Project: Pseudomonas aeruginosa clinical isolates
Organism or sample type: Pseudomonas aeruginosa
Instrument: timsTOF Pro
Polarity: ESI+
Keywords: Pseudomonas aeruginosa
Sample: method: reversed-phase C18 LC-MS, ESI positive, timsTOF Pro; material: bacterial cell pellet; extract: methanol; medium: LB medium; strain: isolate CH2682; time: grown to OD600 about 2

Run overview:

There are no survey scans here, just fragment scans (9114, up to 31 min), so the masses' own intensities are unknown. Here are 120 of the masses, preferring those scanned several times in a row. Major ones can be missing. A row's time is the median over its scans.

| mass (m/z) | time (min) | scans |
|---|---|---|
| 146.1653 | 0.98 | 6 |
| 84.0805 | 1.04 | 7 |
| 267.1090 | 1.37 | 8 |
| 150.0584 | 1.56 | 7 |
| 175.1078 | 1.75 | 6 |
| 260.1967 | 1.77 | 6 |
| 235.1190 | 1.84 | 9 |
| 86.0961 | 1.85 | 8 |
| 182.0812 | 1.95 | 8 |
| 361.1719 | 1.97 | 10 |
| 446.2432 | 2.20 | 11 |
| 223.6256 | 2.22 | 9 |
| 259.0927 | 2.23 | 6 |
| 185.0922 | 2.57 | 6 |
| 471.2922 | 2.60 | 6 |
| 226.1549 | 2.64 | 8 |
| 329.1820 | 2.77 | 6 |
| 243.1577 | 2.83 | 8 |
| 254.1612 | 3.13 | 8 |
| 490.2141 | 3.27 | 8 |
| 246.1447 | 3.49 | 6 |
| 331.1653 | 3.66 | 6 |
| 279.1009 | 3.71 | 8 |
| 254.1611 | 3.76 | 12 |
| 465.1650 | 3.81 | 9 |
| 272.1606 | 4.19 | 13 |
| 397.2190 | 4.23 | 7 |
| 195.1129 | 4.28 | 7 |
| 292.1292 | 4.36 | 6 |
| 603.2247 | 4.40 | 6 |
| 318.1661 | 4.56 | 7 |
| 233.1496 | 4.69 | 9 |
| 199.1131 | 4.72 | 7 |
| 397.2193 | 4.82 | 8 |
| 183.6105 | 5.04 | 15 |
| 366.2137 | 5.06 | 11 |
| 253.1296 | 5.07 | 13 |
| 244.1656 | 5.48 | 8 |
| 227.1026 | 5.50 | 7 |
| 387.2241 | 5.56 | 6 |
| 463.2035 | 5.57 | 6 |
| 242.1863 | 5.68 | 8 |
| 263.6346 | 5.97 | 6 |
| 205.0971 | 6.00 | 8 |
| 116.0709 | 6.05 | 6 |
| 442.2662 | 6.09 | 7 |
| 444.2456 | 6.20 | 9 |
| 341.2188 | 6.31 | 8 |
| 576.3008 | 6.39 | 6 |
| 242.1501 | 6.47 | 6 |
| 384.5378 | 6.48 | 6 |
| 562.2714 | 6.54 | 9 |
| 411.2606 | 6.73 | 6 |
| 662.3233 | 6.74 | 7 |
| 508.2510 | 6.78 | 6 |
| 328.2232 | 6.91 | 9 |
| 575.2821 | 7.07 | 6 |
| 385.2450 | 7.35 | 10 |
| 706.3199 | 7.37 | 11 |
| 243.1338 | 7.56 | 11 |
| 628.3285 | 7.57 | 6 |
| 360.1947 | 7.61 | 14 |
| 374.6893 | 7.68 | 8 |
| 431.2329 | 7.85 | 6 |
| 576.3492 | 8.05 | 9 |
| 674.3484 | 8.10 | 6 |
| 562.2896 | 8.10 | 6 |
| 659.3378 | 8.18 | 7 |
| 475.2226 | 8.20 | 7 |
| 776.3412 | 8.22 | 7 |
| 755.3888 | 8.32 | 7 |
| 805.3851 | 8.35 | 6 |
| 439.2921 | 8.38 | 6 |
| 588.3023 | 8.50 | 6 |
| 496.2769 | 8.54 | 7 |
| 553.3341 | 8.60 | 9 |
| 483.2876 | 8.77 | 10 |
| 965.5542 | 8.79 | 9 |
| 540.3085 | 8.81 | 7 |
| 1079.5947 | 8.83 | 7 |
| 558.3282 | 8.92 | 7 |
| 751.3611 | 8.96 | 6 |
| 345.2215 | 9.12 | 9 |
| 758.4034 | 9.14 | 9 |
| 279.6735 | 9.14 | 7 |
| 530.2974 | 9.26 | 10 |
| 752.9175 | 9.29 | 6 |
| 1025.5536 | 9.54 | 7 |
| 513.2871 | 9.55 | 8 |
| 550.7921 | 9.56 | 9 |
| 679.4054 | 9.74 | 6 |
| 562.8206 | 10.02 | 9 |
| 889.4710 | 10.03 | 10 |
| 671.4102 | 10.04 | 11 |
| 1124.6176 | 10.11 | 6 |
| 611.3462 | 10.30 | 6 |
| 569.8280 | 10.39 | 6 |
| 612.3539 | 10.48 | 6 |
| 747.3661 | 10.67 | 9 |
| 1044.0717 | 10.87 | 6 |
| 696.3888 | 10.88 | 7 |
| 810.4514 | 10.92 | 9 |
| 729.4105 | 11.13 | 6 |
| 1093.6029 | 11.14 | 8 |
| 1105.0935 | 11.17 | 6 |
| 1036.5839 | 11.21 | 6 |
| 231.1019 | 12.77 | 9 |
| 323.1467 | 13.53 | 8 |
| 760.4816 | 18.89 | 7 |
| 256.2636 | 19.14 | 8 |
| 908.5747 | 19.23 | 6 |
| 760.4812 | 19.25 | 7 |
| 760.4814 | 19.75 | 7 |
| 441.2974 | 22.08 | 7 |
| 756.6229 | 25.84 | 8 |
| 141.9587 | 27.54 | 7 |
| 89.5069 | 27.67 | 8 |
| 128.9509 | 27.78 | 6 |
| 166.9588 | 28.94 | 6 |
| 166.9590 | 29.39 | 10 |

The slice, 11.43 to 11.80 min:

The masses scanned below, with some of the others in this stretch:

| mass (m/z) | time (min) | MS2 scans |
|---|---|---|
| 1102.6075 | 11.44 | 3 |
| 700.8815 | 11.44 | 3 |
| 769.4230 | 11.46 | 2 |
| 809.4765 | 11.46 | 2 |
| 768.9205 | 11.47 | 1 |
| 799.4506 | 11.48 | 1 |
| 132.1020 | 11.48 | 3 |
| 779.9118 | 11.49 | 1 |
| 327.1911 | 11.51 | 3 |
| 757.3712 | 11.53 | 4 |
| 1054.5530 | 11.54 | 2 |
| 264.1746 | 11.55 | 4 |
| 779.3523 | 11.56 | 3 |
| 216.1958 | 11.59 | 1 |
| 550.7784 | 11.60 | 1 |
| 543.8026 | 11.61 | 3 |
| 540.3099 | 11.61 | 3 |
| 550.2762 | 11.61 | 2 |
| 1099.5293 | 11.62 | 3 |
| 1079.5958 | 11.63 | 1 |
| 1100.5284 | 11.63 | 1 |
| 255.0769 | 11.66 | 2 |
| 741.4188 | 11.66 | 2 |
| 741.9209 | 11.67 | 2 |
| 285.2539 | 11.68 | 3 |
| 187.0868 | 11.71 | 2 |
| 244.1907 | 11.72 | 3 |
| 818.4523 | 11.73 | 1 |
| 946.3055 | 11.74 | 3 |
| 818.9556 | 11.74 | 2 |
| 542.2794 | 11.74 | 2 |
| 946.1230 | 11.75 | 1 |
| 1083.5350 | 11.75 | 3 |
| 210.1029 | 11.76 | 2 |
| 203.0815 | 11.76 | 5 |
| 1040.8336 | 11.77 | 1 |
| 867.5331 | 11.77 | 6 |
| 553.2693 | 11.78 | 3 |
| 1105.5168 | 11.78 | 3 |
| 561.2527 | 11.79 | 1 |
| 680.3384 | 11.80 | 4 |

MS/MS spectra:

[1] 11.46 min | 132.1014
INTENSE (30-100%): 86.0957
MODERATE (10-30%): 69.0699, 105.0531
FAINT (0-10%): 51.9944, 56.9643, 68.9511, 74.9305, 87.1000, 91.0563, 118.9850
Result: Likely Isoleucine, CCC(C)C(N)C(=O)O or a close isomer (C6H13NO2, [M+H]+). This scan alone may not settle the call.
Peaks:
86.0957 = C5H12N+ (loss of CH2O2)
69.0699 = C5H9+ (loss of CH5NO2)

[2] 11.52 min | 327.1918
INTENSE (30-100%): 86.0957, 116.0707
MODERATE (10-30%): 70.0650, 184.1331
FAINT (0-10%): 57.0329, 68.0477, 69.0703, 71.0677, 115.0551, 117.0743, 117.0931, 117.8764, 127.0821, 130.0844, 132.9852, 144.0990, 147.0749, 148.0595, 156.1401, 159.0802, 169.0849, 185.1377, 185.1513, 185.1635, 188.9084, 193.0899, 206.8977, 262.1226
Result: Likely formula C16H26N2O5 ([M+H]+, ion C16H27N2O5+).
Peaks:
184.1331 = C10H18NO2+
116.0707 = C5H10NO2+
86.0957 = C5H12N+
70.0650 = C4H8N+

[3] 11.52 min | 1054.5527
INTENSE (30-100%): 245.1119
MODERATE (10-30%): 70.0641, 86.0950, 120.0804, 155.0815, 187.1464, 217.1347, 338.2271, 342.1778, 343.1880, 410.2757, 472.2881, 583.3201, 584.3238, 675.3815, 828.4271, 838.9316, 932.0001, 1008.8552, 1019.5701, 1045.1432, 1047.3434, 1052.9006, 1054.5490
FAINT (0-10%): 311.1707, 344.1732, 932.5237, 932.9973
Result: Low-mass fragments fit 155.0815 C7H11N2O2+, 120.0804 C8H10N+. Formula: undetermined. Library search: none.

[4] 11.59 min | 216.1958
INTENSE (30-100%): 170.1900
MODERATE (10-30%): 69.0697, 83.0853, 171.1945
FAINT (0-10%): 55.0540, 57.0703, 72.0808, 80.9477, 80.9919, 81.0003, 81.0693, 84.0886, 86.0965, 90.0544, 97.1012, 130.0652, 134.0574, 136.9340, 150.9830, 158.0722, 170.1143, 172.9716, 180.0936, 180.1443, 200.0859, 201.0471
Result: Likely formula C12H25NO2 ([M+H]+, ion C12H26NO2+). Likely class: Carboxylic acids and derivatives.
Peaks:
170.1900 = C11H24N+ (loss of CH2O2)
90.0544 = C3H8NO2+
86.0965 = C5H12N+
83.0853 = C6H11+
72.0808 = C4H10N+
69.0697 = C5H9+
57.0703 = C4H9+
55.0540 = C4H7+
Structure candidates for C12H25NO2 [M+H]+, most likely first:
2-aminododecanoic acid, CCCCCCCCCCC(N)C(=O)O (0.46)
CC(C)CCCCCCCC(N)C(=O)O (in silico) (0.08)
something else (0.46)

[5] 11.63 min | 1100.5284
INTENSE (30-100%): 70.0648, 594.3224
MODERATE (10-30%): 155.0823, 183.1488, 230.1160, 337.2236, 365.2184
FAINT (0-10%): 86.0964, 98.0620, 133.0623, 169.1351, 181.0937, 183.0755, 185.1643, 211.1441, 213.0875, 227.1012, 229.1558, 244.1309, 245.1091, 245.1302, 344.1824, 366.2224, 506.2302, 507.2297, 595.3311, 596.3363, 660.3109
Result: Low-mass fragments fit 155.0823 C7H11N2O2+, 86.0964 C5H12N+, 70.0648 C4H8N+. Formula: undetermined. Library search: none.

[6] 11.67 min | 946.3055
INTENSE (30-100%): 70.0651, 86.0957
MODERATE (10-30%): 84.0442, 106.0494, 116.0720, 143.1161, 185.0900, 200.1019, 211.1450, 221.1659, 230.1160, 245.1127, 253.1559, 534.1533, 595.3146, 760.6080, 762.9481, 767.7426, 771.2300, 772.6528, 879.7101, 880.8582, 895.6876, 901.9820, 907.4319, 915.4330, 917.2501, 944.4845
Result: Low-mass fragments fit 106.0494 C3H8NO3+, 84.0442 C4H6NO+, 70.0651 C4H8N+. Formula: undetermined. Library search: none.

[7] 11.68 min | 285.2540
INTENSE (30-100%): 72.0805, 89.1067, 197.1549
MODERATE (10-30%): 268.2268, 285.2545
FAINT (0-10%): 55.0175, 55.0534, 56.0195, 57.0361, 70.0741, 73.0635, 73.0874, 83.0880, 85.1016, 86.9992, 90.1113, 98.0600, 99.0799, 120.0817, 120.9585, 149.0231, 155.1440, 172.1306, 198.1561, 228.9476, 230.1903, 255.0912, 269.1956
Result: Likely formula C16H32N2O2 ([M+H]+, ion C16H33N2O2+). This scan alone may not settle the call.
Peaks:
285.2545 = C16H33N2O2+ precursor
268.2268 = C16H30NO2+ (loss of NH3)
155.1440 = C10H19O+
98.0600 = C5H8NO+
89.1067 = C4H13N2+
72.0805 = C4H10N+
Structure candidates for C16H32N2O2 [M+H]+, most likely first:
CCCCCC(=O)CCCCCC(=O)NCCCCN (in silico) (0.10)
CCCCCCCCCC(=O)CC(=O)NCCCCN (in silico) (0.03)
something else (0.87)

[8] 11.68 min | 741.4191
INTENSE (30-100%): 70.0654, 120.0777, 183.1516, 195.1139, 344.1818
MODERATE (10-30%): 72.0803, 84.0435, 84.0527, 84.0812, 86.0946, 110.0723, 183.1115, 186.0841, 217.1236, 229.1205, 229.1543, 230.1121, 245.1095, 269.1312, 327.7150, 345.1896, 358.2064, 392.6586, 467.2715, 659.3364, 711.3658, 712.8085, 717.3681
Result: Low-mass fragments fit 84.0812 C5H10N+, 72.0803 C4H10N+, 70.0654 C4H8N+. Formula: undetermined. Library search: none.

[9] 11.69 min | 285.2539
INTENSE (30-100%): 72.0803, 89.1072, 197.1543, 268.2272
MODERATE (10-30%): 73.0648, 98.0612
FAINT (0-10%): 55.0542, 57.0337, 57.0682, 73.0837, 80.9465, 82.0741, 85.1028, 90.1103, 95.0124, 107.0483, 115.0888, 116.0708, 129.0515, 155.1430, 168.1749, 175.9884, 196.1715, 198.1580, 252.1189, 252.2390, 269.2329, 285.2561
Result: Likely formula C16H32N2O2 ([M+H]+, ion C16H33N2O2+).
Peaks:
285.2561 = C16H33N2O2+ precursor
268.2272 = C16H30NO2+ (loss of NH3)
197.1543 = C12H21O2+ (loss of C4H12N2)
155.1430 = C10H19O+
89.1072 = C4H13N2+
73.0648 = C4H9O+
72.0803 = C4H10N+
Structure candidates for C16H32N2O2 [M+H]+, most likely first:
CCCCCCCCCC(=O)CC(=O)NCCCCN (in silico) (0.22)
something else (0.78)

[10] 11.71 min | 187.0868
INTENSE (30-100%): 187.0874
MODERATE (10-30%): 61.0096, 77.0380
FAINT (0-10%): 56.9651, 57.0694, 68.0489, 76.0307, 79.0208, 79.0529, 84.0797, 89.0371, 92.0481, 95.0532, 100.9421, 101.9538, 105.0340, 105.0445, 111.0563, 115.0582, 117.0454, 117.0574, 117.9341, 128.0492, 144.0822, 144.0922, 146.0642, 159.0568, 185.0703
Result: Ion formula C11H11N2O+; adduct and structure open. This scan alone may not settle the call.

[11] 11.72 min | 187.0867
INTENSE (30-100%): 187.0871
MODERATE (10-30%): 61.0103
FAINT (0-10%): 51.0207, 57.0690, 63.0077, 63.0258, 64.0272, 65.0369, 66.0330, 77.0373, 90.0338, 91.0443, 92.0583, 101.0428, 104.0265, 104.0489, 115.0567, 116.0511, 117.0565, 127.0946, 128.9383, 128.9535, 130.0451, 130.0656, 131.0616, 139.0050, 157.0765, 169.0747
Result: Best ion formula, uncertain: C11H11N2O+.

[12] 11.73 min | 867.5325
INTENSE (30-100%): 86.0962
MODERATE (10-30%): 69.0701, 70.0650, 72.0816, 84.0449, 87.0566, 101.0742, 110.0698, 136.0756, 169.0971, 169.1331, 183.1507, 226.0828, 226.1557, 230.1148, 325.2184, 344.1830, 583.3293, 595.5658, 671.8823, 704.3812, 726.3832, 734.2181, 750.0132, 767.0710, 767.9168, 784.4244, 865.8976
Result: Low-mass fragments fit 169.0971 C8H13N2O2+, 136.0756 C8H10NO+, 86.0962 C5H12N+, 84.0449 C4H6NO+, 70.0650 C4H8N+, 69.0701 C5H9+. Formula: undetermined. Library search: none.

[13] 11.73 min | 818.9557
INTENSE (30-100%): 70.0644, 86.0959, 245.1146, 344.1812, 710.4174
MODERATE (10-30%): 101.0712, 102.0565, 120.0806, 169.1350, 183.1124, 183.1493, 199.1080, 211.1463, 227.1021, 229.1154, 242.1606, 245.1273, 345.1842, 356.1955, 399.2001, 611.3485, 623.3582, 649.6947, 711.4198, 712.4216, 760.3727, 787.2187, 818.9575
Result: Low-mass fragments fit 120.0806 C8H10N+, 101.0712 C4H9N2O+, 86.0959 C5H12N+. Formula: undetermined. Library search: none.

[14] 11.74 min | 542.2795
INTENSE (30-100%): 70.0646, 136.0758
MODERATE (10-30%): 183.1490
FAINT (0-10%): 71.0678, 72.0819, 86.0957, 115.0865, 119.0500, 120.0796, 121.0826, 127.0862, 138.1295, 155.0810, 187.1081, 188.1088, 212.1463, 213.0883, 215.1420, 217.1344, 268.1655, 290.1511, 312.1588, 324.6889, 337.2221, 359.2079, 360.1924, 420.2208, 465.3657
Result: Low-mass fragments fit 136.0758 C8H10NO+, 115.0865 C5H11N2O+, 70.0646 C4H8N+. Formula: undetermined. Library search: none.

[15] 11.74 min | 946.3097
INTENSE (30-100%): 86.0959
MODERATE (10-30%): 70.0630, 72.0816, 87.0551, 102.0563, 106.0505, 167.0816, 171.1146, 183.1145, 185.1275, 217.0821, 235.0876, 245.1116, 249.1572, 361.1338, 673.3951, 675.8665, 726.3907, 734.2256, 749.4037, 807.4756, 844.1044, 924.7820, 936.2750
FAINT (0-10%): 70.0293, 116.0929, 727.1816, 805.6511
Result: Low-mass fragments fit 167.0816 C8H11N2O2+, 106.0505 C3H8NO3+, 87.0551 C3H7N2O+, 86.0959 C5H12N+, 70.0293 C3H4NO+. Formula: undetermined. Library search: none.

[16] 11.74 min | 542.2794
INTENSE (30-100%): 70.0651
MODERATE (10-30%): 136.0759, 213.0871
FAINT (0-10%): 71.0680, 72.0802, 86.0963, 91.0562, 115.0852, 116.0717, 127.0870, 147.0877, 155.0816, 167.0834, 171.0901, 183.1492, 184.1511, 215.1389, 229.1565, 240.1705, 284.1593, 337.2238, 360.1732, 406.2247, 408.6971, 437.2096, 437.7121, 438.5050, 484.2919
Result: Low-mass fragments fit 155.0816 C7H11N2O2+, 136.0759 C8H10NO+, 127.0870 C6H11N2O+, 72.0802 C4H10N+, 70.0651 C4H8N+. Formula: undetermined. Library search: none.

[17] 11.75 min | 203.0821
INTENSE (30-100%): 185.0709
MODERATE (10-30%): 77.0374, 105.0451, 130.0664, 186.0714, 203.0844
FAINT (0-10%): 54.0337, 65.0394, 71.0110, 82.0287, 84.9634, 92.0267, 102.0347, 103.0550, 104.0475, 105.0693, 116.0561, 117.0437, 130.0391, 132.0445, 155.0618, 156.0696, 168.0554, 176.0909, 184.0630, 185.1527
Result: Likely Vasicinone, O=c1c2ccccc2nc2n1CCC2O (C11H10N2O2, [M+H]+). This scan alone may not settle the call.
Peaks:
185.0709 = C11H9N2O+ (loss of H2O)
105.0693 = C8H9+ (loss of C3H2N2O2)
105.0451 = C6H5N2+ (loss of C5H6O2)
103.0550 = C8H7+
102.0347 = C7H4N+
82.0287 = C4H4NO+
65.0394 = C5H5+
54.0337 = C3H4N+
Structure candidates for C11H10N2O2 [M+H]+, most likely first:
Vasicinone, O=c1c2ccccc2nc2n1CCC2O (0.81)
something else (0.19)

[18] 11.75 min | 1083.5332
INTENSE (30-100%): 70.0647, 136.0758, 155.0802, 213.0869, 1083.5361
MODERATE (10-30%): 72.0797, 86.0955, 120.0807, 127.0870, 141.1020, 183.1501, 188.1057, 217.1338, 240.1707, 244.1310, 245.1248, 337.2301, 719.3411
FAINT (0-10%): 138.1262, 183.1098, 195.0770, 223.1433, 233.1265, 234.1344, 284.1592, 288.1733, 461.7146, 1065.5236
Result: Low-mass fragments fit 136.0758 C8H10NO+, 127.0870 C6H11N2O+, 120.0807 C8H10N+, 70.0647 C4H8N+. Formula: undetermined. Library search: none.

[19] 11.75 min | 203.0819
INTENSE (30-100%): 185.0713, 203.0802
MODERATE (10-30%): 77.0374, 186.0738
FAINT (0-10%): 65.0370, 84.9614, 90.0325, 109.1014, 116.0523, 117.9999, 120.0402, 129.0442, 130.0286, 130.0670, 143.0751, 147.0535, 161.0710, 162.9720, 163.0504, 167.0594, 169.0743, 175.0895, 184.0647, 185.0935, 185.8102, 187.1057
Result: Likely Vasicinone, O=c1c2ccccc2nc2n1CCC2O (C11H10N2O2, [M+H]+). This scan alone may not settle the call.
Peaks:
203.0802 = C11H11N2O2+ precursor
185.0713 = C11H9N2O+ (loss of H2O)
Structure candidates for C11H10N2O2 [M+H]+, most likely first:
Vasicinone, O=c1c2ccccc2nc2n1CCC2O (0.81)
something else (0.19)

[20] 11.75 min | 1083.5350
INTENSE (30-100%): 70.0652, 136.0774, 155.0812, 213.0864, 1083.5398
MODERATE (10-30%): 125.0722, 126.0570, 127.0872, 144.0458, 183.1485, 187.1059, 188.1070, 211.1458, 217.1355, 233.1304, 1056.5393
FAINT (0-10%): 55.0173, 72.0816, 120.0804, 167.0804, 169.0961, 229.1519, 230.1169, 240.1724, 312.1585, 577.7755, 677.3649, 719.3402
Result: Low-mass fragments fit 127.0872 C6H11N2O+, 120.0804 C8H10N+, 70.0652 C4H8N+, 55.0173 C3H3O+. Formula: undetermined. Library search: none.

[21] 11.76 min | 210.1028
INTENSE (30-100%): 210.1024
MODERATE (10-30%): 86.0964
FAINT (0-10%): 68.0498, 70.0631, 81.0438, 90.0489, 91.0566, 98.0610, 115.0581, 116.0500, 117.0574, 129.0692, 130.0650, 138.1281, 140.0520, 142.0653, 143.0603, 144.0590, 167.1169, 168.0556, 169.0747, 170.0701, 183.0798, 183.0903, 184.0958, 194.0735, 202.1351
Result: Best ion formula, uncertain: C13H12N3+.

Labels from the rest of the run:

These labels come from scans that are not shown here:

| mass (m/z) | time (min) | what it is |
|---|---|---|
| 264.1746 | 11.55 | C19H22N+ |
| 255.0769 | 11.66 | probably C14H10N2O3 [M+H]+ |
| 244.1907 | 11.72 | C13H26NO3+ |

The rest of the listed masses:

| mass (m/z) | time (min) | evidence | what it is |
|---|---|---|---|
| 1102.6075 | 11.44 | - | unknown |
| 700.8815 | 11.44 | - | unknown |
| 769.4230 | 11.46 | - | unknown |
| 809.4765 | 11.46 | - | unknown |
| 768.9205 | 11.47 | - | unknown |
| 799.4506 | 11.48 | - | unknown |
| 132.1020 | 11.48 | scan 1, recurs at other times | likely Isoleucine or an isomer, C6H13NO2 [M+H]+ (perhaps background, or a peak's tail) |
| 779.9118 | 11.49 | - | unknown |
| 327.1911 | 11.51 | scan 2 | probably C16H26N2O5 [M+H]+ |
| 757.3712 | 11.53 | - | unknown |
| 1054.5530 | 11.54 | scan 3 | unknown |
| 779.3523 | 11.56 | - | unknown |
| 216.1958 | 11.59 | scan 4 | probably C12H25NO2 [M+H]+ |
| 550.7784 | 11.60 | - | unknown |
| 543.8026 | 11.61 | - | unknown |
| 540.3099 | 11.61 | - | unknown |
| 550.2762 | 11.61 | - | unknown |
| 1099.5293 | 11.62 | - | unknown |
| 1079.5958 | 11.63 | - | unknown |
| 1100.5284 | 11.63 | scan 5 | unknown |
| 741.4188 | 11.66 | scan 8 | unknown |
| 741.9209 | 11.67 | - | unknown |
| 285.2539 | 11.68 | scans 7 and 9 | probably C16H32N2O2 [M+H]+ |
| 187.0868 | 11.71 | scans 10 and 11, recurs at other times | probably C11H11N2O+ (perhaps background, or a peak's tail) |
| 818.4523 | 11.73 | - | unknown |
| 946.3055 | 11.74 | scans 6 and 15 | unknown |
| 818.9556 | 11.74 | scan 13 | unknown |
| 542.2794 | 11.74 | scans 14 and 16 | unknown |
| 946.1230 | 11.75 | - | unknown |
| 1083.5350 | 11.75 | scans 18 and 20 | unknown |
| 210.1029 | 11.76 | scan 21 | tentatively C13H12N3+ |
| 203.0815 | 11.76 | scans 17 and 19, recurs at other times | likely Vasicinone, C11H10N2O2 [M+H]+ (perhaps background, or a peak's tail) |
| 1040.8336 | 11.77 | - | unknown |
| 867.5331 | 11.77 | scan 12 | unknown |
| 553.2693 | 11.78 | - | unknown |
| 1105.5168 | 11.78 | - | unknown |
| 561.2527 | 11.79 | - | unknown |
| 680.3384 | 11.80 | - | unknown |